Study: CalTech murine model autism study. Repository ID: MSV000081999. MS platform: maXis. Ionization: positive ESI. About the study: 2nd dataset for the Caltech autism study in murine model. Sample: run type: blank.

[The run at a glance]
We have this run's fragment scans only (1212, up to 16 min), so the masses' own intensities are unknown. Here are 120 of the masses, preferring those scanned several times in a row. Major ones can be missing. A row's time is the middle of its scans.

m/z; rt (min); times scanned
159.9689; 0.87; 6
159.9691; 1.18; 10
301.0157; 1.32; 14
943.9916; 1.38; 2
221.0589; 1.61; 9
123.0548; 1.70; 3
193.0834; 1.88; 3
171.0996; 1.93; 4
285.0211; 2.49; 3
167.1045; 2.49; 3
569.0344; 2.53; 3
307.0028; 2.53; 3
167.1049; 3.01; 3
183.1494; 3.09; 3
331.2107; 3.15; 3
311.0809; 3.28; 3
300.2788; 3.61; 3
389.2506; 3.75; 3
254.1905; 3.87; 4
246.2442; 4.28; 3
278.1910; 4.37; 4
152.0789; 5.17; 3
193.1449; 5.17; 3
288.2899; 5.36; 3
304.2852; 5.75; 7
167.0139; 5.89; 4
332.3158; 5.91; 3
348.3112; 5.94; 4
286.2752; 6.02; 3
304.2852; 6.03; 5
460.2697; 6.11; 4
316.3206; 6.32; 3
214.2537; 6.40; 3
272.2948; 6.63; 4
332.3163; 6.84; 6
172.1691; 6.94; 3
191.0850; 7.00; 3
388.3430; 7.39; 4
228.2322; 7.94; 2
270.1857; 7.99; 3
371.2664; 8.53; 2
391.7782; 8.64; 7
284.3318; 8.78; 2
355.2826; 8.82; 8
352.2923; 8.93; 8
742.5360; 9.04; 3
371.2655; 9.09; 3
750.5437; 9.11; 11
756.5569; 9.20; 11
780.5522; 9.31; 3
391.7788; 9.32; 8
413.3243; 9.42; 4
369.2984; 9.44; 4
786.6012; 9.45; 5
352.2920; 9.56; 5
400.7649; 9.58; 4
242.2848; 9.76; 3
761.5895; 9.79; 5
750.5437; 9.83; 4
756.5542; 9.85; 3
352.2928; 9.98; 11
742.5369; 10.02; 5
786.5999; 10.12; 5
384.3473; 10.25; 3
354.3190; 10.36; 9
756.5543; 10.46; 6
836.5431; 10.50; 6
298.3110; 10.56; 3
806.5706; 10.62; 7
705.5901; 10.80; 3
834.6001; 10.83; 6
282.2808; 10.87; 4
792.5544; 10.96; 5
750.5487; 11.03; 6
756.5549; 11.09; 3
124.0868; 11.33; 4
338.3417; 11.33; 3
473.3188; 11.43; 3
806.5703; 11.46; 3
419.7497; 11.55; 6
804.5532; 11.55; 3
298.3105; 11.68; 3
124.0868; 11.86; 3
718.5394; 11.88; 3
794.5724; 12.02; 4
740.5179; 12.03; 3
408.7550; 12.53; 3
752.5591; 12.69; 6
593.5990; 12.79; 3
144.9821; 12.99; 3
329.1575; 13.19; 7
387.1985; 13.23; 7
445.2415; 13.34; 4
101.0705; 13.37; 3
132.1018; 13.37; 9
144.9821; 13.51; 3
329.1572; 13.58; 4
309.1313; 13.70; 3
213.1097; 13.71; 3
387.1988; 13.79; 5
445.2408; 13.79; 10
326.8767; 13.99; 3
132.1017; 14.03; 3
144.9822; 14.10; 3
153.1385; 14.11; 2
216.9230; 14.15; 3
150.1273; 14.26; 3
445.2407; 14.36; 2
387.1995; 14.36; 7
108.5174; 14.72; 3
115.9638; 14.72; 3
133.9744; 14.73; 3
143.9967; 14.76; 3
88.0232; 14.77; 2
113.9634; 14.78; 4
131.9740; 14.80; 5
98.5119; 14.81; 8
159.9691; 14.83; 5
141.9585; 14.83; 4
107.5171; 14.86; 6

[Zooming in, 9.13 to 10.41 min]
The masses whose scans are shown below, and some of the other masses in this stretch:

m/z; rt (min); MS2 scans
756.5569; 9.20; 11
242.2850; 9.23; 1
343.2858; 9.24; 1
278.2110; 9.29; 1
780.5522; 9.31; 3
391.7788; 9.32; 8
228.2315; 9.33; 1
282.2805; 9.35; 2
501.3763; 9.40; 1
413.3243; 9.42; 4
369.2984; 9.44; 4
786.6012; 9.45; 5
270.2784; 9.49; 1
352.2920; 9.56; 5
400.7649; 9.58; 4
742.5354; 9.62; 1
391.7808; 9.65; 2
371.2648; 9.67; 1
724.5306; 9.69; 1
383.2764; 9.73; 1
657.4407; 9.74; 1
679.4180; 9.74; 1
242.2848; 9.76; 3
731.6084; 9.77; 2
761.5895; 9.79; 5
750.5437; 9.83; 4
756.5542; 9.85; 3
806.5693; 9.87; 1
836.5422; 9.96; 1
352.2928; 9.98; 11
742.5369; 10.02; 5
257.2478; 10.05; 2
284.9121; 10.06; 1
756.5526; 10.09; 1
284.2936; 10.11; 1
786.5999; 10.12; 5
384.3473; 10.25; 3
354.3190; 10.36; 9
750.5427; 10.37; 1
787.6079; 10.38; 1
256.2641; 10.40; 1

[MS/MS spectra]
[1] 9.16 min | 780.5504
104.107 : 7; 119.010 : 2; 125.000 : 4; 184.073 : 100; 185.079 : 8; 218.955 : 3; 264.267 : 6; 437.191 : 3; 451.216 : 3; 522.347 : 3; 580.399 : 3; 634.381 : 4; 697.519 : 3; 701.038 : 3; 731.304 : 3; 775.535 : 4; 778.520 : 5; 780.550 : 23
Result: [M+H]+ of PC 36:5, C44H78NO8P (rule-based lipid annotation).
Peak assignments: 104.107 C5H14NO+ | 184.073 C5H15NO4P+ | 264.267 C18H34N+ | 780.550 precursor

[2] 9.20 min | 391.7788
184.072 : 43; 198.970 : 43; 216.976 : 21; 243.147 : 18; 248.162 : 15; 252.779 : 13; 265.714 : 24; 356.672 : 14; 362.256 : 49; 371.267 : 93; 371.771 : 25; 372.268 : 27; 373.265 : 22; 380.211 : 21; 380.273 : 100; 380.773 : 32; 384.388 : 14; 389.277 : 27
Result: Losses from the precursor: HF to 371.771.

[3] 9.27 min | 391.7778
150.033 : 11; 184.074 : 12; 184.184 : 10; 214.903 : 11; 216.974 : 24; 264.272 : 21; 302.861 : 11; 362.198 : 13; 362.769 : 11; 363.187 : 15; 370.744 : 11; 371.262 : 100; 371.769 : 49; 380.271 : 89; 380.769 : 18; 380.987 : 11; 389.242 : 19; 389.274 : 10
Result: Losses from the precursor: HF to 371.769.

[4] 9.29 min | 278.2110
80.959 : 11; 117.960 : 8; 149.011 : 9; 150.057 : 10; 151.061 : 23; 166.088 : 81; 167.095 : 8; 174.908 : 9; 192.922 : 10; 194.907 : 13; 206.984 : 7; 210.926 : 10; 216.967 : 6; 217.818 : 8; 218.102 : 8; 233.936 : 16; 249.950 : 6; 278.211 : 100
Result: Ion formula C17H28NO2+; adduct and structure open. Much of the strong signal is not assigned to this ion.

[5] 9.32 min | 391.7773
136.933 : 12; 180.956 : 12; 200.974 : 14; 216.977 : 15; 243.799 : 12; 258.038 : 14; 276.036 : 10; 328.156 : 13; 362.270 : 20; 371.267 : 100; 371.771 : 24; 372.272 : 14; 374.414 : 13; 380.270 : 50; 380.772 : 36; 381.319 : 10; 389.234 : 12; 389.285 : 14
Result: Losses from the precursor: HF to 371.771.

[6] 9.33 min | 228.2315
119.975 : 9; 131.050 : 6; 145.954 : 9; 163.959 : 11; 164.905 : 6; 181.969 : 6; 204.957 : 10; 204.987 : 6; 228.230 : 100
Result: Best ion formula, uncertain: C14H30NO+. A better scan would help confirm this.

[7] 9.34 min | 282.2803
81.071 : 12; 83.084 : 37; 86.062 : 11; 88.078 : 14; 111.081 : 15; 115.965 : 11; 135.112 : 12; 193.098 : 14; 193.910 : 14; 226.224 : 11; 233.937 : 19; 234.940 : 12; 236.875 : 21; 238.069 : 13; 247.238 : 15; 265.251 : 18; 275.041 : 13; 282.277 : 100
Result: Best ion formula, uncertain: C18H36NO+.

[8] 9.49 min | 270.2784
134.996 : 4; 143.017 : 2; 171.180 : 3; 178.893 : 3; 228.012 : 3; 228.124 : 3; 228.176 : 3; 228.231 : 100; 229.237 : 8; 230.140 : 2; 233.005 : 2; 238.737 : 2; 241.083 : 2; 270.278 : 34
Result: C17H36NO+; most likely C17H35NO as [M+H]+. No structure assigned. A better scan would help confirm this.
Peak assignments: 228.231 C14H30NO+ loss of C3H6 | 270.278 precursor

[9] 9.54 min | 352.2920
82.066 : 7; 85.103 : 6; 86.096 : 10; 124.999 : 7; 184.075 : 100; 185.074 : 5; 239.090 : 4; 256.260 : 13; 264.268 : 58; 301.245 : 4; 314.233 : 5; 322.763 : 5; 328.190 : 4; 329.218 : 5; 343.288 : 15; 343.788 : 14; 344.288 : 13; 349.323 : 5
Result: Unknown.

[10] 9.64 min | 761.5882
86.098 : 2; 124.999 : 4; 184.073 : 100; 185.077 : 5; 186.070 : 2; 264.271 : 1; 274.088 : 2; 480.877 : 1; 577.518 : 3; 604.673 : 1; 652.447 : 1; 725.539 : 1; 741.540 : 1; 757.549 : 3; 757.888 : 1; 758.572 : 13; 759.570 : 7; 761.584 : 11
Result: Likely the lipid PC 34:1 (C42H82NO8P, [M+H]+). The selected precursor is its M+1 isotope peak.

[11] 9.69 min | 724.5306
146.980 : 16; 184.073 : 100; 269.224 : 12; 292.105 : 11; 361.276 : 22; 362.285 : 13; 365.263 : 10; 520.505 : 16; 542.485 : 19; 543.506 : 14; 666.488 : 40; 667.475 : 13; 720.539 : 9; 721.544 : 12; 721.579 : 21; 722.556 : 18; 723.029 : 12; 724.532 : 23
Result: Best ion formula, uncertain: C39H76NNaO7P+. This ion alone may not settle the call.
Peak assignments: 362.285 C26H36N+

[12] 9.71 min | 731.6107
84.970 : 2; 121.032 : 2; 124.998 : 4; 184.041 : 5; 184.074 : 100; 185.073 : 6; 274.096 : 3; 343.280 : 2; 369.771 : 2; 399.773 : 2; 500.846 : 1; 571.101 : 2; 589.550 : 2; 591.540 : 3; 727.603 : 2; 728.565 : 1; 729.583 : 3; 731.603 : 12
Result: Best ion formula, uncertain: C41H84N2O6P+. Class: Sphingolipids. A better scan would help confirm this.

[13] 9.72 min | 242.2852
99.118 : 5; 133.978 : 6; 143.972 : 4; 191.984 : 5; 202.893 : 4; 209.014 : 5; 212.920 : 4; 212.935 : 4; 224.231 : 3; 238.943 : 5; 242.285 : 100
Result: Best ion formula, uncertain: C16H36N+.

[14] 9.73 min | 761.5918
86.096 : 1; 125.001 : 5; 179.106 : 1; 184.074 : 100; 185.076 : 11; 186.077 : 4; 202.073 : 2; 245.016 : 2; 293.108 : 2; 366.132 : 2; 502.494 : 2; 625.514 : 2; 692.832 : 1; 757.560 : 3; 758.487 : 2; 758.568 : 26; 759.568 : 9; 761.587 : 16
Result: Best ion formula, uncertain: C42H83NO8P+. The selected precursor is its M+1 isotope peak.

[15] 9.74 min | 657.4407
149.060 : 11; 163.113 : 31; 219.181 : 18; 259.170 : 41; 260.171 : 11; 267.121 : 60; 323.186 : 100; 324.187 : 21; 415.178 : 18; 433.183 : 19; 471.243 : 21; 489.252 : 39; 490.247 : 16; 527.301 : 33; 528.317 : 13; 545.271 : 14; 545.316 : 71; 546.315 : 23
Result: [M+H]+ of C39H60O8; best candidate, uncertain: CC(C)(C)c1cc(CCC(=O)OCC(CO)(CO)COC(=O)CCc2cc(C(C)(C)C)c(O)c(C(C)(C)C)c2)cc(C(C)(C)C)c1O. A better scan would help confirm this.
Chance of each structure for C39H60O8 [M+H]+: CC(C)(C)c1cc(CCC(=O)OCC(CO)(CO)COC(=O)CCc2cc(C(C)(C)C)c(O)c(C(C)(C)C)c2)cc(C(C)(C)C)c1O, p=0.50 | CC(C)(C)c1cc(CCC(=O)OCC(C)(COC(=O)CCc2cc(C(C)(C)C)c(O)c(C(C)(C)C)c2)C(O)O)cc(C(C)(C)C)c1O, p=0.05 | something else, p=0.45
Peak assignments: 149.060 C9H9O2+ | 259.170 C17H23O2+ | 267.121 C14H19O5+ | 323.186 C18H27O5+ | 415.178 C23H27O7+ | 433.183 C23H29O8+ | 527.301 C31H43O7+

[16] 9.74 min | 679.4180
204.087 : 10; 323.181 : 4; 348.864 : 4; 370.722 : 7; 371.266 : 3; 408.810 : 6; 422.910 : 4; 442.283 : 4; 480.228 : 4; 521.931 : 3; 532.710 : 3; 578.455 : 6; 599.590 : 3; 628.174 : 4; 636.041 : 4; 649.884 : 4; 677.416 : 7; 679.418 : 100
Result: Appears at about the same time as scan 15, and the two masses fit one molecule, C39H60O8, as [M+H]+ there and [M+Na]+ here. That would make the ion C39H60NaO8+.

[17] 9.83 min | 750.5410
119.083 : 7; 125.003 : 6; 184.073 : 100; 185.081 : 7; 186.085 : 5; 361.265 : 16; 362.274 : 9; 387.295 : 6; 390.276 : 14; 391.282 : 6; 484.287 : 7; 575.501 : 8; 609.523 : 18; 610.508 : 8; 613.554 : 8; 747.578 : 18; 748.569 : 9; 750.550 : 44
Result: Best ion formula, uncertain: C43H77NO7P+.
Peak assignments: 184.073 C5H15NO4P+ | 185.081 C9H13O4+ | 575.501 C37H67O4+ | 609.523 C41H69O3+ | 613.554 C41H73O3+ | 750.550 precursor

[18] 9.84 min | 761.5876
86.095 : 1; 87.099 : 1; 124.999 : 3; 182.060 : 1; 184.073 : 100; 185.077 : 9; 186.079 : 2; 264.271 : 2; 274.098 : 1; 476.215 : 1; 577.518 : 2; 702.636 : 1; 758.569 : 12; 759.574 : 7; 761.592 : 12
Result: Likely the lipid PC 34:1 (C42H82NO8P, [M+H]+). The selected precursor is its M+1 isotope peak.

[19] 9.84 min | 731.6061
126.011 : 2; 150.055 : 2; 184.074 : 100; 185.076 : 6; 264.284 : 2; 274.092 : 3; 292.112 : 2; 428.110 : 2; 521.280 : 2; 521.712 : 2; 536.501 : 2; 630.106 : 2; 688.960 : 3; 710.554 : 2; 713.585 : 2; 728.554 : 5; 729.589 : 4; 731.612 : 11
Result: Fragments are those of a sphingomyelin. Mass fits SM 36:1;O2, C41H83N2O6P, as [M+H]+.

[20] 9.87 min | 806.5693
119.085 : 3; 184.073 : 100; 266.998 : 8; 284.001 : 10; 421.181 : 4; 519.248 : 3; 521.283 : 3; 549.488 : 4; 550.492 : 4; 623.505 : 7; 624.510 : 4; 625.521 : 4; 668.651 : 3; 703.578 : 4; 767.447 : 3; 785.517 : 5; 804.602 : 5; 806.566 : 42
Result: Fragments are those of a phosphatidylcholine. Mass fits PC 38:6, C46H80NO8P, as [M+H]+.
Peak assignments: 184.073 C5H15NO4P+ | 549.488 C35H65O4+ | 550.492 C31H69NO4P+ | 703.578 C44H80O4P+ | 806.566 precursor

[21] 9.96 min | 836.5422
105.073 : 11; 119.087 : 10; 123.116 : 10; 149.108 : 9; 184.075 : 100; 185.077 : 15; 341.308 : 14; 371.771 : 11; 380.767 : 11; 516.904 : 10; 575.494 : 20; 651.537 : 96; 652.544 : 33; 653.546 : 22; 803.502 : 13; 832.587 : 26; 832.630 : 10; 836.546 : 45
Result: Lipid: PS 40:6 (C46H78NO10P, [M+H]+). Only the total of carbons and double bonds is known.
Peak assignments: 123.116 C9H15+ | 836.546 precursor

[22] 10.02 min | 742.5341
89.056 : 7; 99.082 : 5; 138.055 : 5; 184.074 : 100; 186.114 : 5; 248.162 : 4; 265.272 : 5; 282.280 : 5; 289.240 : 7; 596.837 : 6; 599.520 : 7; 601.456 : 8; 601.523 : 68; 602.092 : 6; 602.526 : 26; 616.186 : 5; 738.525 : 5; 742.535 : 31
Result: Ion formula C41H77NO8P+; adduct and structure open. Class: Glycerophospholipids.
Peak assignments: 138.055 C7H8NO2+ | 184.074 C5H15NO4P+ | 248.162 C15H22NO2+ | 282.280 C18H36NO+ | 601.456 C34H66O6P+ | 742.535 precursor

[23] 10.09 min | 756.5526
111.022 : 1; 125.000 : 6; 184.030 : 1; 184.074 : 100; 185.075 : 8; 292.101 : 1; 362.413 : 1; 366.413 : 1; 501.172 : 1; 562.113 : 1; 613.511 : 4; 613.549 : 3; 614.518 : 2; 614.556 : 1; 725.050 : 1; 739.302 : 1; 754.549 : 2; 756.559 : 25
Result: phosphatidylcholine; PC 34:3; C42H78NO8P; [M+H]+.
Peak assignments: 125.000 C2H6O4P+ | 184.074 C5H15NO4P+ | 756.559 precursor

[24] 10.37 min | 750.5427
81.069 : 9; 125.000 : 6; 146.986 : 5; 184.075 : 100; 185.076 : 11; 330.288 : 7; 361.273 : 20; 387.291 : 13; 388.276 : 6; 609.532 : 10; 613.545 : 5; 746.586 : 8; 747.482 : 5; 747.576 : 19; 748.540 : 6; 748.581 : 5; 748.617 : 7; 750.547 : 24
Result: Best ion formula, uncertain: C43H77NO7P+. Class: Glycerophospholipids.
Peak assignments: 81.069 C6H9+ | 125.000 C2H6O4P+ | 184.075 C12H10NO+ | 361.273 C23H37O3+ | 750.547 precursor

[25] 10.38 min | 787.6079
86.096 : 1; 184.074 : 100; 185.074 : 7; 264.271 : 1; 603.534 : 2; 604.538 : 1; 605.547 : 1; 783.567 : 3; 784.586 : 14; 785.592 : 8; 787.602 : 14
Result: Best ion formula, uncertain: C44H85NO8P+. The selected precursor is its M+1 isotope peak.

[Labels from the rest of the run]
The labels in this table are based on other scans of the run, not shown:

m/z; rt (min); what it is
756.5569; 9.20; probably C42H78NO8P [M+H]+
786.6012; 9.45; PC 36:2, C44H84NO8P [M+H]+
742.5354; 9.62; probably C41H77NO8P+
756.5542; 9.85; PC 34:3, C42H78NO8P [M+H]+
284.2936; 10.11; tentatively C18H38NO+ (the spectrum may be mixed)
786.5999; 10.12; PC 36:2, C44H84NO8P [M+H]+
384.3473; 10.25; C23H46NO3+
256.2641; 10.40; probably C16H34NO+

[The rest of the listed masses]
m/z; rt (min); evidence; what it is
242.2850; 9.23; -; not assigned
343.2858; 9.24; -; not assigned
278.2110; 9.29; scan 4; probably C17H28NO2+ (the spectrum may be mixed)
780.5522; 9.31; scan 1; PC 36:5, C44H78NO8P [M+H]+
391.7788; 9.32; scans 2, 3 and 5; not assigned
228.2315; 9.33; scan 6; tentatively C14H30NO+
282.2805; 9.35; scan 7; tentatively C18H36NO+
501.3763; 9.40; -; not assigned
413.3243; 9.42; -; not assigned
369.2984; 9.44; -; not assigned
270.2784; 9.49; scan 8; probably C17H35NO [M+H]+
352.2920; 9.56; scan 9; not assigned
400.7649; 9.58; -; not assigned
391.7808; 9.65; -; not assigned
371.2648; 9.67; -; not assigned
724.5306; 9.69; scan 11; tentatively C39H76NNaO7P+
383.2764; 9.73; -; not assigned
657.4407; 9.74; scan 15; tentatively CC(C)(C)c1cc(CCC(=O)OCC(CO)(CO)COC(=O)CCc2cc(C(C)(C)C)c(O)c(C(C)(C)C)c2)cc(C(C)(C)C)c1O, C39H60O8 [M+H]+, usually a lab contaminant
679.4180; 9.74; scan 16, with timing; probably [M+Na]+ of the molecule that gives 657.4407 (C39H60O8), usually a lab contaminant
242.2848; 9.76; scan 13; tentatively C16H36N+
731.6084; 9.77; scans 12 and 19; SM 36:1;O2, C41H83N2O6P [M+H]+
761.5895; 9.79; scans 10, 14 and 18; perhaps an isotope peak of C42H83NO8P+
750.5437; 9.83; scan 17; tentatively C43H77NO7P+
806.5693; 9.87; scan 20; PC 38:6, C46H80NO8P [M+H]+
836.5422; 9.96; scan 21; PS 40:6, C46H78NO10P [M+H]+
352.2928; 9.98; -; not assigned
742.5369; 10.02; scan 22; C41H77NO8P+
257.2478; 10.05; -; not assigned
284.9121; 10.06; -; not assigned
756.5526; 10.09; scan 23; PC 34:3, C42H78NO8P [M+H]+
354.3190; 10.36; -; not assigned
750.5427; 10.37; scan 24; tentatively C43H77NO7P+
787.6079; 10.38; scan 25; perhaps an isotope peak of C44H85NO8P+

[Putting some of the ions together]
- At 9.74 min, 2 masses probably come from one molecule, tentatively CC(C)(C)c1cc(CCC(=O)OCC(CO)(CO)COC(=O)CCc2cc(C(C)(C)C)c(O)c(C(C)(C)C)c2)cc(C(C)(C)C)c1O (C39H60O8), usually a lab contaminant: 657.4407 [M+H]+ and 679.4180 [M+Na]+.